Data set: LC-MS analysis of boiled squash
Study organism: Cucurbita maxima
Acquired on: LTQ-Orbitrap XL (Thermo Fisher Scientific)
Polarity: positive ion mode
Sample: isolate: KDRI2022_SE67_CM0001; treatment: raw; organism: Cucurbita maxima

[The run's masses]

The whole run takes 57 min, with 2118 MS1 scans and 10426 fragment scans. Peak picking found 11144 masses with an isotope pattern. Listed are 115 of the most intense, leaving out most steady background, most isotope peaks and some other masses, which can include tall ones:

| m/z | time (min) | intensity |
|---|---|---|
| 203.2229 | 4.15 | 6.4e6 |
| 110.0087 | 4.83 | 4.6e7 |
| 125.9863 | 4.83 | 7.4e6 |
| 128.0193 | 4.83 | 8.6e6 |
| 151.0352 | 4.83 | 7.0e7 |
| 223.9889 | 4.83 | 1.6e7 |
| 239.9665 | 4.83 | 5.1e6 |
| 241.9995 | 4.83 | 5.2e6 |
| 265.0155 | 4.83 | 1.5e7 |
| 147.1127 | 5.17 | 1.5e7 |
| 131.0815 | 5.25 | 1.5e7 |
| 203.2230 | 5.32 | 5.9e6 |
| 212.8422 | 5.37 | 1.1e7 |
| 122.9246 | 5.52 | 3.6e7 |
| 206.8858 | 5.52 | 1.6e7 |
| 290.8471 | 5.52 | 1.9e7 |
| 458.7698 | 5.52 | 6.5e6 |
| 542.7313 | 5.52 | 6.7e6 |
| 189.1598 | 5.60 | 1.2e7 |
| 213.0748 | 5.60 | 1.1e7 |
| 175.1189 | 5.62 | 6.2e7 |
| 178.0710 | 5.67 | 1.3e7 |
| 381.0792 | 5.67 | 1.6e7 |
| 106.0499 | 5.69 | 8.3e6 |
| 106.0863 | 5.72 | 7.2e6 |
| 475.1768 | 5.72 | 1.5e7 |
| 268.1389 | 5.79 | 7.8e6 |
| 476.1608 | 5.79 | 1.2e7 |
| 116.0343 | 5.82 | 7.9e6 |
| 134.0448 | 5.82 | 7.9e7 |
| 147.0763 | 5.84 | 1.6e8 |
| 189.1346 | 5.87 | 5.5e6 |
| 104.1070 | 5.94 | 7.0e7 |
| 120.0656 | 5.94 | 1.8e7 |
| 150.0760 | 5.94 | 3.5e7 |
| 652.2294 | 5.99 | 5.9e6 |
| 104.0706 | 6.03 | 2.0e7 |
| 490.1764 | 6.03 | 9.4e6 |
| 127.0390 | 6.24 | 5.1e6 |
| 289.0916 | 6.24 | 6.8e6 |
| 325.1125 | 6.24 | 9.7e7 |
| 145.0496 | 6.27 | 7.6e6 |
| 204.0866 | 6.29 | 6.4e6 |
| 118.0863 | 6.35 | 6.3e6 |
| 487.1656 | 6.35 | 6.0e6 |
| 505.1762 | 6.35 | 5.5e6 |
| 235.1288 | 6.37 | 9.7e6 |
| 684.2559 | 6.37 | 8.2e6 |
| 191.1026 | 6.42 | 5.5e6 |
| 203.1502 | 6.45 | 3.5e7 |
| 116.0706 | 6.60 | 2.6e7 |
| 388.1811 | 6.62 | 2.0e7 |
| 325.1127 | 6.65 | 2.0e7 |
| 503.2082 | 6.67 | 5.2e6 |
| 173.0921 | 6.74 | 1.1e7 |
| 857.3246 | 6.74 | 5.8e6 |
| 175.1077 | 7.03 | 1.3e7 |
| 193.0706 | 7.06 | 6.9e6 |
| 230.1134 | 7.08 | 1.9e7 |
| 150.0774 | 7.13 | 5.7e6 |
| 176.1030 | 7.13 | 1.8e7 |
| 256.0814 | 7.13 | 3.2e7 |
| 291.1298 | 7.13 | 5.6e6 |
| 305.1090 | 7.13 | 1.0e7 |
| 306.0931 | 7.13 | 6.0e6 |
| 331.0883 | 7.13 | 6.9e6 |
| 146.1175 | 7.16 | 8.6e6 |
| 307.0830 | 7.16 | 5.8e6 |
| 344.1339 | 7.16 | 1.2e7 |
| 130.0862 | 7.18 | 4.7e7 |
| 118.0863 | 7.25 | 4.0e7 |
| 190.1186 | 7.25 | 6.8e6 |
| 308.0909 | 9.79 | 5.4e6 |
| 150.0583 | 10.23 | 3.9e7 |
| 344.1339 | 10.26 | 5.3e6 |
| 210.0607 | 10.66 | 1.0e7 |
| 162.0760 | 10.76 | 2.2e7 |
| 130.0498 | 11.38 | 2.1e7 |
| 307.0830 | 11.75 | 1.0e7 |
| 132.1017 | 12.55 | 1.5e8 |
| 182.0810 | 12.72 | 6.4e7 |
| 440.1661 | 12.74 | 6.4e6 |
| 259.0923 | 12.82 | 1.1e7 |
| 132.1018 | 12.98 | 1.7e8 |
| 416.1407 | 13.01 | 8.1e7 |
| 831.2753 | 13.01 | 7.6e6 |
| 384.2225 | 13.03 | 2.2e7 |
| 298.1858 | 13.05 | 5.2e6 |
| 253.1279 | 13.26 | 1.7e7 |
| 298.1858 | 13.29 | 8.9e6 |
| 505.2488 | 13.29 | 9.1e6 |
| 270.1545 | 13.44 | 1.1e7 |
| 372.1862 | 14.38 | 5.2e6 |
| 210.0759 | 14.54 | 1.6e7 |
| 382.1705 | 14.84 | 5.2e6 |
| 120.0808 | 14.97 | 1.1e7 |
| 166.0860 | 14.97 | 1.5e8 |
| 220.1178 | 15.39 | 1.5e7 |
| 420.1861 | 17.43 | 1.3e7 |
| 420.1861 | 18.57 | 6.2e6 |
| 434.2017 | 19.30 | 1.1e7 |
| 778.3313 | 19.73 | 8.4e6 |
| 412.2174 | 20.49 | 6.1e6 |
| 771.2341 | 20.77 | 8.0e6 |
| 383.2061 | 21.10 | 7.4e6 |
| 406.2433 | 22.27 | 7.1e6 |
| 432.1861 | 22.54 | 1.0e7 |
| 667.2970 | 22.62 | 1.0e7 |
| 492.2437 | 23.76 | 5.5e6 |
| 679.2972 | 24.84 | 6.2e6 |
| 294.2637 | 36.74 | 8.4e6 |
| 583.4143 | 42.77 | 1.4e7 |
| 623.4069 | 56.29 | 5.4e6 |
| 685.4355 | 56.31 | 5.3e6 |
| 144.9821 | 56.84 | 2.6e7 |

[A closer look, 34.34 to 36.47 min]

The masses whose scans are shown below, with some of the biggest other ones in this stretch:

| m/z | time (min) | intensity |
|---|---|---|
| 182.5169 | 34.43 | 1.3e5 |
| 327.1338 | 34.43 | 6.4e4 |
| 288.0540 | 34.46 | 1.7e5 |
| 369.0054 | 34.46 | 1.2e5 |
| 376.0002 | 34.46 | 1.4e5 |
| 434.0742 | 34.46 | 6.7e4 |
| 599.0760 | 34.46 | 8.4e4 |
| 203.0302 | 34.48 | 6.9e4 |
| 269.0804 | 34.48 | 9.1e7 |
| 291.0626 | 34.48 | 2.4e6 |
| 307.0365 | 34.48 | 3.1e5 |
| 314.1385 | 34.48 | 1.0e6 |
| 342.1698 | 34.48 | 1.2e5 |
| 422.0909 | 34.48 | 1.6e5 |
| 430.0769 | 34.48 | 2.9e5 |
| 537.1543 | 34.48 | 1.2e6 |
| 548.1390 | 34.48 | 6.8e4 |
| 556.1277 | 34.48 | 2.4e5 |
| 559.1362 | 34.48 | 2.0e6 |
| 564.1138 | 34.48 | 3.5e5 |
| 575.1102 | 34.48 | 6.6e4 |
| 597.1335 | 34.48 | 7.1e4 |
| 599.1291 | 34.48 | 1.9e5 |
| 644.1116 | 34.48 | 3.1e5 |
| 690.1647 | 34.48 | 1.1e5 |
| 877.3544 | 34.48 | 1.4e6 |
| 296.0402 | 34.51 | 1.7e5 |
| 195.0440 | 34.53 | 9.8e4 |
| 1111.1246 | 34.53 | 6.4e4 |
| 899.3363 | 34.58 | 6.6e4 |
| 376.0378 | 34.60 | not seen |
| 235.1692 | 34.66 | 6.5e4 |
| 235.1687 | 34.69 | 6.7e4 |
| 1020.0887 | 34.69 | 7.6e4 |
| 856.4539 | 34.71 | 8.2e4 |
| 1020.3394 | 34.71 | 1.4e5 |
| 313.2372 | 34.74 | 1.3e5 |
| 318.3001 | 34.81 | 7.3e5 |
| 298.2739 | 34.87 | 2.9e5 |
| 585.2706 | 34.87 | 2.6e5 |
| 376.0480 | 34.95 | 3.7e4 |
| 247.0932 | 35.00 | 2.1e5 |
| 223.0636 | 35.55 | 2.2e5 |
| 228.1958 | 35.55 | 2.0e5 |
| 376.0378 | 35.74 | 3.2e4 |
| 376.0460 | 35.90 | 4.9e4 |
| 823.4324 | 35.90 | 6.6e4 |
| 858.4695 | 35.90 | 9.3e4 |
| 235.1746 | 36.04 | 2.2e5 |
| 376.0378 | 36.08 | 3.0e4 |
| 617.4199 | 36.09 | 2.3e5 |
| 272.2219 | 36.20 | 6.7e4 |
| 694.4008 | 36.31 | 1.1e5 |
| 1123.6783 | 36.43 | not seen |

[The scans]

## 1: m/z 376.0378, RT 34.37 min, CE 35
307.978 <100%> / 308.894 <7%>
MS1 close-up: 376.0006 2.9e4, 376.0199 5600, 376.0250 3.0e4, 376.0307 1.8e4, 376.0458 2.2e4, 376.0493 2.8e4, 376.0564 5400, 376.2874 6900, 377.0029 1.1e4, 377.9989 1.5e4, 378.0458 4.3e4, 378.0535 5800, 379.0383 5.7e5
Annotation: Ion formula probably C15H17Cl3N3O2+. This scan alone may not settle the call.

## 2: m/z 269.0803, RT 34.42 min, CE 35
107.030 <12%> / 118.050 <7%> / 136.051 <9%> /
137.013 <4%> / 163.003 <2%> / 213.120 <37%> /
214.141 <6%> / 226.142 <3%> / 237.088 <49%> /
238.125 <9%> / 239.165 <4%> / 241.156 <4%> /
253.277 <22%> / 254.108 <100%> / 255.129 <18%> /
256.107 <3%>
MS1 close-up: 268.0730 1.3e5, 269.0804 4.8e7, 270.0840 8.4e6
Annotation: Ion formula probably C16H13O4+. This scan alone may not settle the call. Some main peaks are unassigned, so the spectrum may be mixed.

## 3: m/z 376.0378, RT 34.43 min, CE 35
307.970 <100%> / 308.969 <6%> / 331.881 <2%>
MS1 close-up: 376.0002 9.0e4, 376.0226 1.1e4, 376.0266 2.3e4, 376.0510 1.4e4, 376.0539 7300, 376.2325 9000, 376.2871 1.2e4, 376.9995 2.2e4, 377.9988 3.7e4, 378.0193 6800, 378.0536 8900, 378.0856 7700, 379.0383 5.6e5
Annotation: Reads as inorganic or metal-containing ion. (p = 0.65)

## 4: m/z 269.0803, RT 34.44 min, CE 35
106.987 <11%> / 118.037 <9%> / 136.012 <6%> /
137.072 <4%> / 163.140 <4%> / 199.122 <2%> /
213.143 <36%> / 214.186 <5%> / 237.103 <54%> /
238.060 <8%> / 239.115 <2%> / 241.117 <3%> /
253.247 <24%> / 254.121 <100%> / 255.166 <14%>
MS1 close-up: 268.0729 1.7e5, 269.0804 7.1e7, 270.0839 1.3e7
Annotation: Ion formula probably C16H13O4+. This scan alone may not settle the call. Some main peaks are unassigned, so the spectrum may be mixed.

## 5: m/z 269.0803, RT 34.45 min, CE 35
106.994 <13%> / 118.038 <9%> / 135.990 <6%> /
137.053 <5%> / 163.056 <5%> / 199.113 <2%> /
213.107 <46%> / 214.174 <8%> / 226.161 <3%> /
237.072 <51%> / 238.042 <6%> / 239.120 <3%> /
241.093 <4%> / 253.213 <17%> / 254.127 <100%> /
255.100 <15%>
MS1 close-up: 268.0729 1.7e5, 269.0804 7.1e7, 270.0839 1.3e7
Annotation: Ion formula probably C16H13O4+. This scan alone may not settle the call. Some main peaks are unassigned, so the spectrum may be mixed.

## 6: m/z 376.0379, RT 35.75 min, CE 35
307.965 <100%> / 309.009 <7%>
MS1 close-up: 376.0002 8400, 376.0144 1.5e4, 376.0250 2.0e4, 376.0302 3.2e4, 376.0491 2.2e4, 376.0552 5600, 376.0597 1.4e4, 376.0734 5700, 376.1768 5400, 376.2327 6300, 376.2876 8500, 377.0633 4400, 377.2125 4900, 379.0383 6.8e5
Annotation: [M+H]+ of C15H16Cl3N3O2; best candidate, uncertain: Prochloraz, CCCN(CCOc1c(Cl)cc(Cl)cc1Cl)C(=O)n1ccnc1. This scan alone may not settle the call. (p = 0.65).
Candidates for C15H16Cl3N3O2 [M+H]+, with the chance of each: Prochloraz, CCCN(CCOc1c(Cl)cc(Cl)cc1Cl)C(=O)n1ccnc1 (65%) | something else (35%)

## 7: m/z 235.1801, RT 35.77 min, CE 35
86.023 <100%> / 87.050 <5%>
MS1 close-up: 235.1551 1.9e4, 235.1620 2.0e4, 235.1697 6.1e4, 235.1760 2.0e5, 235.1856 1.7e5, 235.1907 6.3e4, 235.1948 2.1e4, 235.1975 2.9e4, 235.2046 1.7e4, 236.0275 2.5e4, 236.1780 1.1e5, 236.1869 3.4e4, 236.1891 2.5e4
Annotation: Ion formula probably C14H23N2O+. Some main peaks are unassigned, so the spectrum may be mixed.

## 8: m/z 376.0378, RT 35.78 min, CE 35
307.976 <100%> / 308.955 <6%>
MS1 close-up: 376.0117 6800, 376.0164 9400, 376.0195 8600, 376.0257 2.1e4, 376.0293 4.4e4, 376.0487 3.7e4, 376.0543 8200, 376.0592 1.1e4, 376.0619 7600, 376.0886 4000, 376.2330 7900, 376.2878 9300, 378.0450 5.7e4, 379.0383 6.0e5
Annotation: [M+H]+ of C15H16Cl3N3O2; best candidate, uncertain: Prochloraz, CCCN(CCOc1c(Cl)cc(Cl)cc1Cl)C(=O)n1ccnc1. This scan alone may not settle the call. (p = 0.67).
Peaks: 307.976 = C10H9Cl3N3O2+ (C5H8 lost)
Candidates for C15H16Cl3N3O2 [M+H]+, with the chance of each: Prochloraz, CCCN(CCOc1c(Cl)cc(Cl)cc1Cl)C(=O)n1ccnc1 (67%) | something else (33%)

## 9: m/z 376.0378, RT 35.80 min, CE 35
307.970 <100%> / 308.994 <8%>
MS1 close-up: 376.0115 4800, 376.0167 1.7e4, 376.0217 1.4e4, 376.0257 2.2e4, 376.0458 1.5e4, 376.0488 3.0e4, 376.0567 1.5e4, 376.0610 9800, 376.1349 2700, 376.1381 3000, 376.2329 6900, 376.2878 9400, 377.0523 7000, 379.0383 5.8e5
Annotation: Ion formula probably C15H17Cl3N3O2+. This scan alone may not settle the call. Some main peaks are unassigned, so the spectrum may be mixed.

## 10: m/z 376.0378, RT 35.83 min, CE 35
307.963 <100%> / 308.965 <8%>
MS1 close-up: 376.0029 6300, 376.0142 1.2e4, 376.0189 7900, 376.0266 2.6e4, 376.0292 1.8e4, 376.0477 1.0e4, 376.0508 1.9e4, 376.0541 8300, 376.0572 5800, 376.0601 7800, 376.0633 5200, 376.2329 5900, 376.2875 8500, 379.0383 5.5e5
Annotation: Ion formula probably C15H17Cl3N3O2+. This scan alone may not settle the call. Some main peaks are unassigned, so the spectrum may be mixed.

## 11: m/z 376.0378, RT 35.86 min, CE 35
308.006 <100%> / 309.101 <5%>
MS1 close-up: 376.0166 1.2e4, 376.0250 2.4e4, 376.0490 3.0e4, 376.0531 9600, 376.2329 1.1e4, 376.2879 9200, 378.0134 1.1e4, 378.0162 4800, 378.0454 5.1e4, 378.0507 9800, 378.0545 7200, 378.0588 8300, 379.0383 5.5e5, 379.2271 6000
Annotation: Ion formula probably C15H17Cl3N3O2+. This scan alone may not settle the call. Some main peaks are unassigned, so the spectrum may be mixed.

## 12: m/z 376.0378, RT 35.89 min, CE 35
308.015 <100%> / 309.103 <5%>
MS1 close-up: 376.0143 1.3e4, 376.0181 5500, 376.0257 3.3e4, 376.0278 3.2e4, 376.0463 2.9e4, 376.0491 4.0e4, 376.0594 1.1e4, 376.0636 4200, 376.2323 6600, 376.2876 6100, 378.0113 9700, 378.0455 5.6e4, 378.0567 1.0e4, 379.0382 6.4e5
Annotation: [M+H]+ of C15H16Cl3N3O2; best candidate, uncertain: Prochloraz, CCCN(CCOc1c(Cl)cc(Cl)cc1Cl)C(=O)n1ccnc1. This scan alone may not settle the call. (p = 0.68).
Candidates for C15H16Cl3N3O2 [M+H]+, with the chance of each: Prochloraz, CCCN(CCOc1c(Cl)cc(Cl)cc1Cl)C(=O)n1ccnc1 (68%) | something else (32%)

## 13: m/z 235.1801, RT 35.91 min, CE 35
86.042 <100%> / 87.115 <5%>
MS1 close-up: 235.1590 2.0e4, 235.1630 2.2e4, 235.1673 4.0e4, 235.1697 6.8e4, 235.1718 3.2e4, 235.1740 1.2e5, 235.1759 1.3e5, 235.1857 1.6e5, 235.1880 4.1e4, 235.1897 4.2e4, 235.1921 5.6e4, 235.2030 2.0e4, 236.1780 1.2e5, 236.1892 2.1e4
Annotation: Ion formula probably C14H23N2O+. Some main peaks are unassigned, so the spectrum may be mixed.

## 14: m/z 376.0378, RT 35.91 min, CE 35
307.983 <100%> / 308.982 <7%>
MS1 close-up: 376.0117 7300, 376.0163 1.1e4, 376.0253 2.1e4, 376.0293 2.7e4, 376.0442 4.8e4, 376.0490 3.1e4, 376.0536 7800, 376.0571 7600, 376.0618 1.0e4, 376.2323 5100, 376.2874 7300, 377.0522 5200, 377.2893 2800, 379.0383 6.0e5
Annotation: Ion formula probably C15H17Cl3N3O2+. This scan alone may not settle the call. Some main peaks are unassigned, so the spectrum may be mixed.

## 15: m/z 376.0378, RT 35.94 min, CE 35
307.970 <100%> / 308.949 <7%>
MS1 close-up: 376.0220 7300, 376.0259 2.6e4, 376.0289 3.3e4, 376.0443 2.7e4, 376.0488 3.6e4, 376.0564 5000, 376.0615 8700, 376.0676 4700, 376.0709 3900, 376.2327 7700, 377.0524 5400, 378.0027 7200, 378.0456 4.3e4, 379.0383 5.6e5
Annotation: [M+H]+ of C15H16Cl3N3O2; best candidate, uncertain: Prochloraz, CCCN(CCOc1c(Cl)cc(Cl)cc1Cl)C(=O)n1ccnc1. This scan alone may not settle the call. (p = 0.64).
Candidates for C15H16Cl3N3O2 [M+H]+, with the chance of each: Prochloraz, CCCN(CCOc1c(Cl)cc(Cl)cc1Cl)C(=O)n1ccnc1 (64%) | something else (36%)

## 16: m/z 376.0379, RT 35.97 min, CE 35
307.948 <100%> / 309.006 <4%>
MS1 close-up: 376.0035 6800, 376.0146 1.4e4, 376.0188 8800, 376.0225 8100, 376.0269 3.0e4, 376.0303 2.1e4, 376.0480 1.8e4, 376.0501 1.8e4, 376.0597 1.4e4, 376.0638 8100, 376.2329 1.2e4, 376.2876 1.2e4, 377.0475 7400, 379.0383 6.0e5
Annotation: Ion formula probably C15H17Cl3N3O2+. This scan alone may not settle the call. Some main peaks are unassigned, so the spectrum may be mixed.

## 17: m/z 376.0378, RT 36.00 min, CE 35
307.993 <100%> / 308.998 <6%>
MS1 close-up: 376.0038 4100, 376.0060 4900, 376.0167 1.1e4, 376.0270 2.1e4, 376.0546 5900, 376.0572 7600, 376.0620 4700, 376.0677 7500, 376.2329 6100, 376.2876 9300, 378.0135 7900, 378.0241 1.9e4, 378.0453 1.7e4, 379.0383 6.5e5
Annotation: Ion formula probably C15H17Cl3N3O2+. This scan alone may not settle the call. Some main peaks are unassigned, so the spectrum may be mixed.

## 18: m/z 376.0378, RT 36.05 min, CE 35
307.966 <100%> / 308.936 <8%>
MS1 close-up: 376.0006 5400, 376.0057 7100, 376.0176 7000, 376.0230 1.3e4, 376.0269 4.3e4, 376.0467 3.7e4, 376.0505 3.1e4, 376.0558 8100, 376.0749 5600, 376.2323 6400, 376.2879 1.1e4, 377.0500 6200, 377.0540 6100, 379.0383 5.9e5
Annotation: [M+H]+ of C15H16Cl3N3O2; best candidate, uncertain: Prochloraz, CCCN(CCOc1c(Cl)cc(Cl)cc1Cl)C(=O)n1ccnc1. This scan alone may not settle the call. (p = 0.67).
Candidates for C15H16Cl3N3O2 [M+H]+, with the chance of each: Prochloraz, CCCN(CCOc1c(Cl)cc(Cl)cc1Cl)C(=O)n1ccnc1 (67%) | something else (33%)

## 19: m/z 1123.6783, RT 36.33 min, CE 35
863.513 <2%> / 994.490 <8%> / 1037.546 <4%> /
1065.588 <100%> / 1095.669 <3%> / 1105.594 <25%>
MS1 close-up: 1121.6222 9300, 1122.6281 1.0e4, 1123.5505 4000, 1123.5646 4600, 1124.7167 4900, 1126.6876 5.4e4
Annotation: Ion formula probably C60H92N8NaO11+. This scan alone may not settle the call. Some main peaks are unassigned, so the spectrum may be mixed.

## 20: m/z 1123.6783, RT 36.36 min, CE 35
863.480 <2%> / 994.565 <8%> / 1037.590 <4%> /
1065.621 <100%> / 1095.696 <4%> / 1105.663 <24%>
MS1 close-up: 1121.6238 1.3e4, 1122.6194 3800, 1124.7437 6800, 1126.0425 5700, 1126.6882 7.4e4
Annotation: Ion C60H92N8NaO11+, likely [M+Na]+ of C60H92N8O11; structure open. This scan alone may not settle the call. (p = 0.80).
Peaks: 1037.590 = C56H82N6NaO11+ (C4H10N2 lost) | 1065.621 = C58H86N6NaO11+ (C2H6N2 lost) | 1105.663 = C60H90N8NaO10+ (H2O lost)
Candidates for C60H92N8O11 [M+Na]+, with the chance of each: Aureobasidin A, CCC(C)C1NC(=O)C2CCCN2C(=O)C(Cc2ccccc2)N(C)C(=O)C(Cc2ccccc2)NC(=O)C(C(C)C)N(C)C(=O)C(C(C)CC)OC(=O)C(C(C)(C)O)N(C)C(=O)C(CC(C)C)NC(=O)C(C(C)C)N(C)C1=O (26%) | something else (74%)

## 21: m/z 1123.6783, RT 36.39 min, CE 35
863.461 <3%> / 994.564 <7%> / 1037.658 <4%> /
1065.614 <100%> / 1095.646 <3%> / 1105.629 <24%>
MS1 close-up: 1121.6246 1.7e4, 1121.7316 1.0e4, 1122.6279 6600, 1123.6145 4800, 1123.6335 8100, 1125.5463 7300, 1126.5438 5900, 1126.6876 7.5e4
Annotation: Ion C60H92N8NaO11+, likely [M+Na]+ of C60H92N8O11; structure open. This scan alone may not settle the call. (p = 0.78).
Candidates for C60H92N8O11 [M+Na]+, with the chance of each: Aureobasidin A, CCC(C)C1NC(=O)C2CCCN2C(=O)C(Cc2ccccc2)N(C)C(=O)C(Cc2ccccc2)NC(=O)C(C(C)C)N(C)C(=O)C(C(C)CC)OC(=O)C(C(C)(C)O)N(C)C(=O)C(CC(C)C)NC(=O)C(C(C)C)N(C)C1=O (26%) | something else (74%)

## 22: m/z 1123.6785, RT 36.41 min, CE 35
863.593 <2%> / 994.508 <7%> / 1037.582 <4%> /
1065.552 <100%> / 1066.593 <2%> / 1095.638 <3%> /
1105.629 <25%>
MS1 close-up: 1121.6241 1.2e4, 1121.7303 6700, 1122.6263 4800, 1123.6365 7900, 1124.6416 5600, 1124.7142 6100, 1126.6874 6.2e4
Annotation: Ion formula probably C60H92N8NaO11+. This scan alone may not settle the call. Some main peaks are unassigned, so the spectrum may be mixed.

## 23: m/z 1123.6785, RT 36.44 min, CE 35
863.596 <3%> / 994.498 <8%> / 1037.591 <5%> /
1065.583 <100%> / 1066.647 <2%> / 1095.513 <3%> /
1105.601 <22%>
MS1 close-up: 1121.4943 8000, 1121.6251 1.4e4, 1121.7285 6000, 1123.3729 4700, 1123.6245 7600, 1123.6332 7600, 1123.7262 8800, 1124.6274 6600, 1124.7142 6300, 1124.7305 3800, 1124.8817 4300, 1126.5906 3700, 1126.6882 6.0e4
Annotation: Ion formula probably C60H92N8NaO11+. This scan alone may not settle the call. Some main peaks are unassigned, so the spectrum may be mixed.

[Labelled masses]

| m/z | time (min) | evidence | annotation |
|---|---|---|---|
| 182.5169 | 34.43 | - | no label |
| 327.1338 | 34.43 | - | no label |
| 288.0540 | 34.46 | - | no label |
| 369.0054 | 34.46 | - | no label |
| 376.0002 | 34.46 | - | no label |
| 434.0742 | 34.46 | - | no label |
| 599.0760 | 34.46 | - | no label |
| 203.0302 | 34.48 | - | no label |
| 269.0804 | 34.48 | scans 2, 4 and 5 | tentatively C16H13O4+ (the spectrum may be mixed), which with 291.0626, 307.0365, 537.1543, 559.1362 and 575.1102 fits [M+H]+ of C16H12O4 |
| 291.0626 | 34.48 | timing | probably [M+Na]+ of the molecule that gives 269.0804 (tentatively C16H12O4) |
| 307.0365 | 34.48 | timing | probably [M+K]+ of the molecule that gives 269.0804 (tentatively C16H12O4) |
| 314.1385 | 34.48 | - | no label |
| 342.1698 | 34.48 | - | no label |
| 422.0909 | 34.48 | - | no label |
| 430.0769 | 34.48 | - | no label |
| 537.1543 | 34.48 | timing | probably [2M+H]+ of the molecule that gives 269.0804 (tentatively C16H12O4) |
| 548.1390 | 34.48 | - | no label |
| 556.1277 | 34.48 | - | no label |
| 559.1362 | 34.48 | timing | probably [2M+Na]+ of the molecule that gives 269.0804 (tentatively C16H12O4) |
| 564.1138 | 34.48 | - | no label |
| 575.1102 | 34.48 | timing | probably [2M+K]+ of the molecule that gives 269.0804 (tentatively C16H12O4) |
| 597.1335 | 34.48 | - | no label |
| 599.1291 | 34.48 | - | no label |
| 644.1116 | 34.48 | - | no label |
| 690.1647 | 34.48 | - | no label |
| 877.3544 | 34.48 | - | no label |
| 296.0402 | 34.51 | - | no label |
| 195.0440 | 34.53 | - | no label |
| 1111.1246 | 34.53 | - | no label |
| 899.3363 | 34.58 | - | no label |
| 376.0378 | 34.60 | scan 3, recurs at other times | probably an inorganic or metal-containing ion (not in the survey scan, so doubtful) (perhaps background, or a peak's tail) |
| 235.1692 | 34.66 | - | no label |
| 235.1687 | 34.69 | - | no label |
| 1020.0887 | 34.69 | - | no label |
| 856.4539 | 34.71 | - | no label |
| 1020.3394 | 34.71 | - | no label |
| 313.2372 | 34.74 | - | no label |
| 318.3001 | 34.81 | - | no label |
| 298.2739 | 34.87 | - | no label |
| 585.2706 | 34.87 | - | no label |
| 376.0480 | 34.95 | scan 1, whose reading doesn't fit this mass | no label |
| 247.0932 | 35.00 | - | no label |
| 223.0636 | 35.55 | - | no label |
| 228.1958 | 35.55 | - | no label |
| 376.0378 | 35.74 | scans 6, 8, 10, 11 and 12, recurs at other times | tentatively Prochloraz, C15H16Cl3N3O2 [M+H]+ (perhaps background, or a peak's tail) |
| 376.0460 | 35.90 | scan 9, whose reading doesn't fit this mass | no label |
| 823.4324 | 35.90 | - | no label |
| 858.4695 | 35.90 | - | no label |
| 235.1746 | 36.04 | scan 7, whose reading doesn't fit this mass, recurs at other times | no label (perhaps background, or a peak's tail) |
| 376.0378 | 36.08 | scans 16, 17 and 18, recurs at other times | tentatively Prochloraz, C15H16Cl3N3O2 [M+H]+ (perhaps background, or a peak's tail) |
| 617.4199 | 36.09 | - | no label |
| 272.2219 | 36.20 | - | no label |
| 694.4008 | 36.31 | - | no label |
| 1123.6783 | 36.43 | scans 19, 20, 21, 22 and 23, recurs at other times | probably C60H92N8O11 [M+Na]+ (not in the survey scan, so doubtful) (perhaps background, or a peak's tail) |

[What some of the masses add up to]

- At 34.48 min, 6 masses probably come from one molecule, C16H12O4: 269.0804 [M+H]+, 291.0626 [M+Na]+, 307.0365 [M+K]+, 537.1543 [2M+H]+, 559.1362 [2M+Na]+ and 575.1102 [2M+K]+.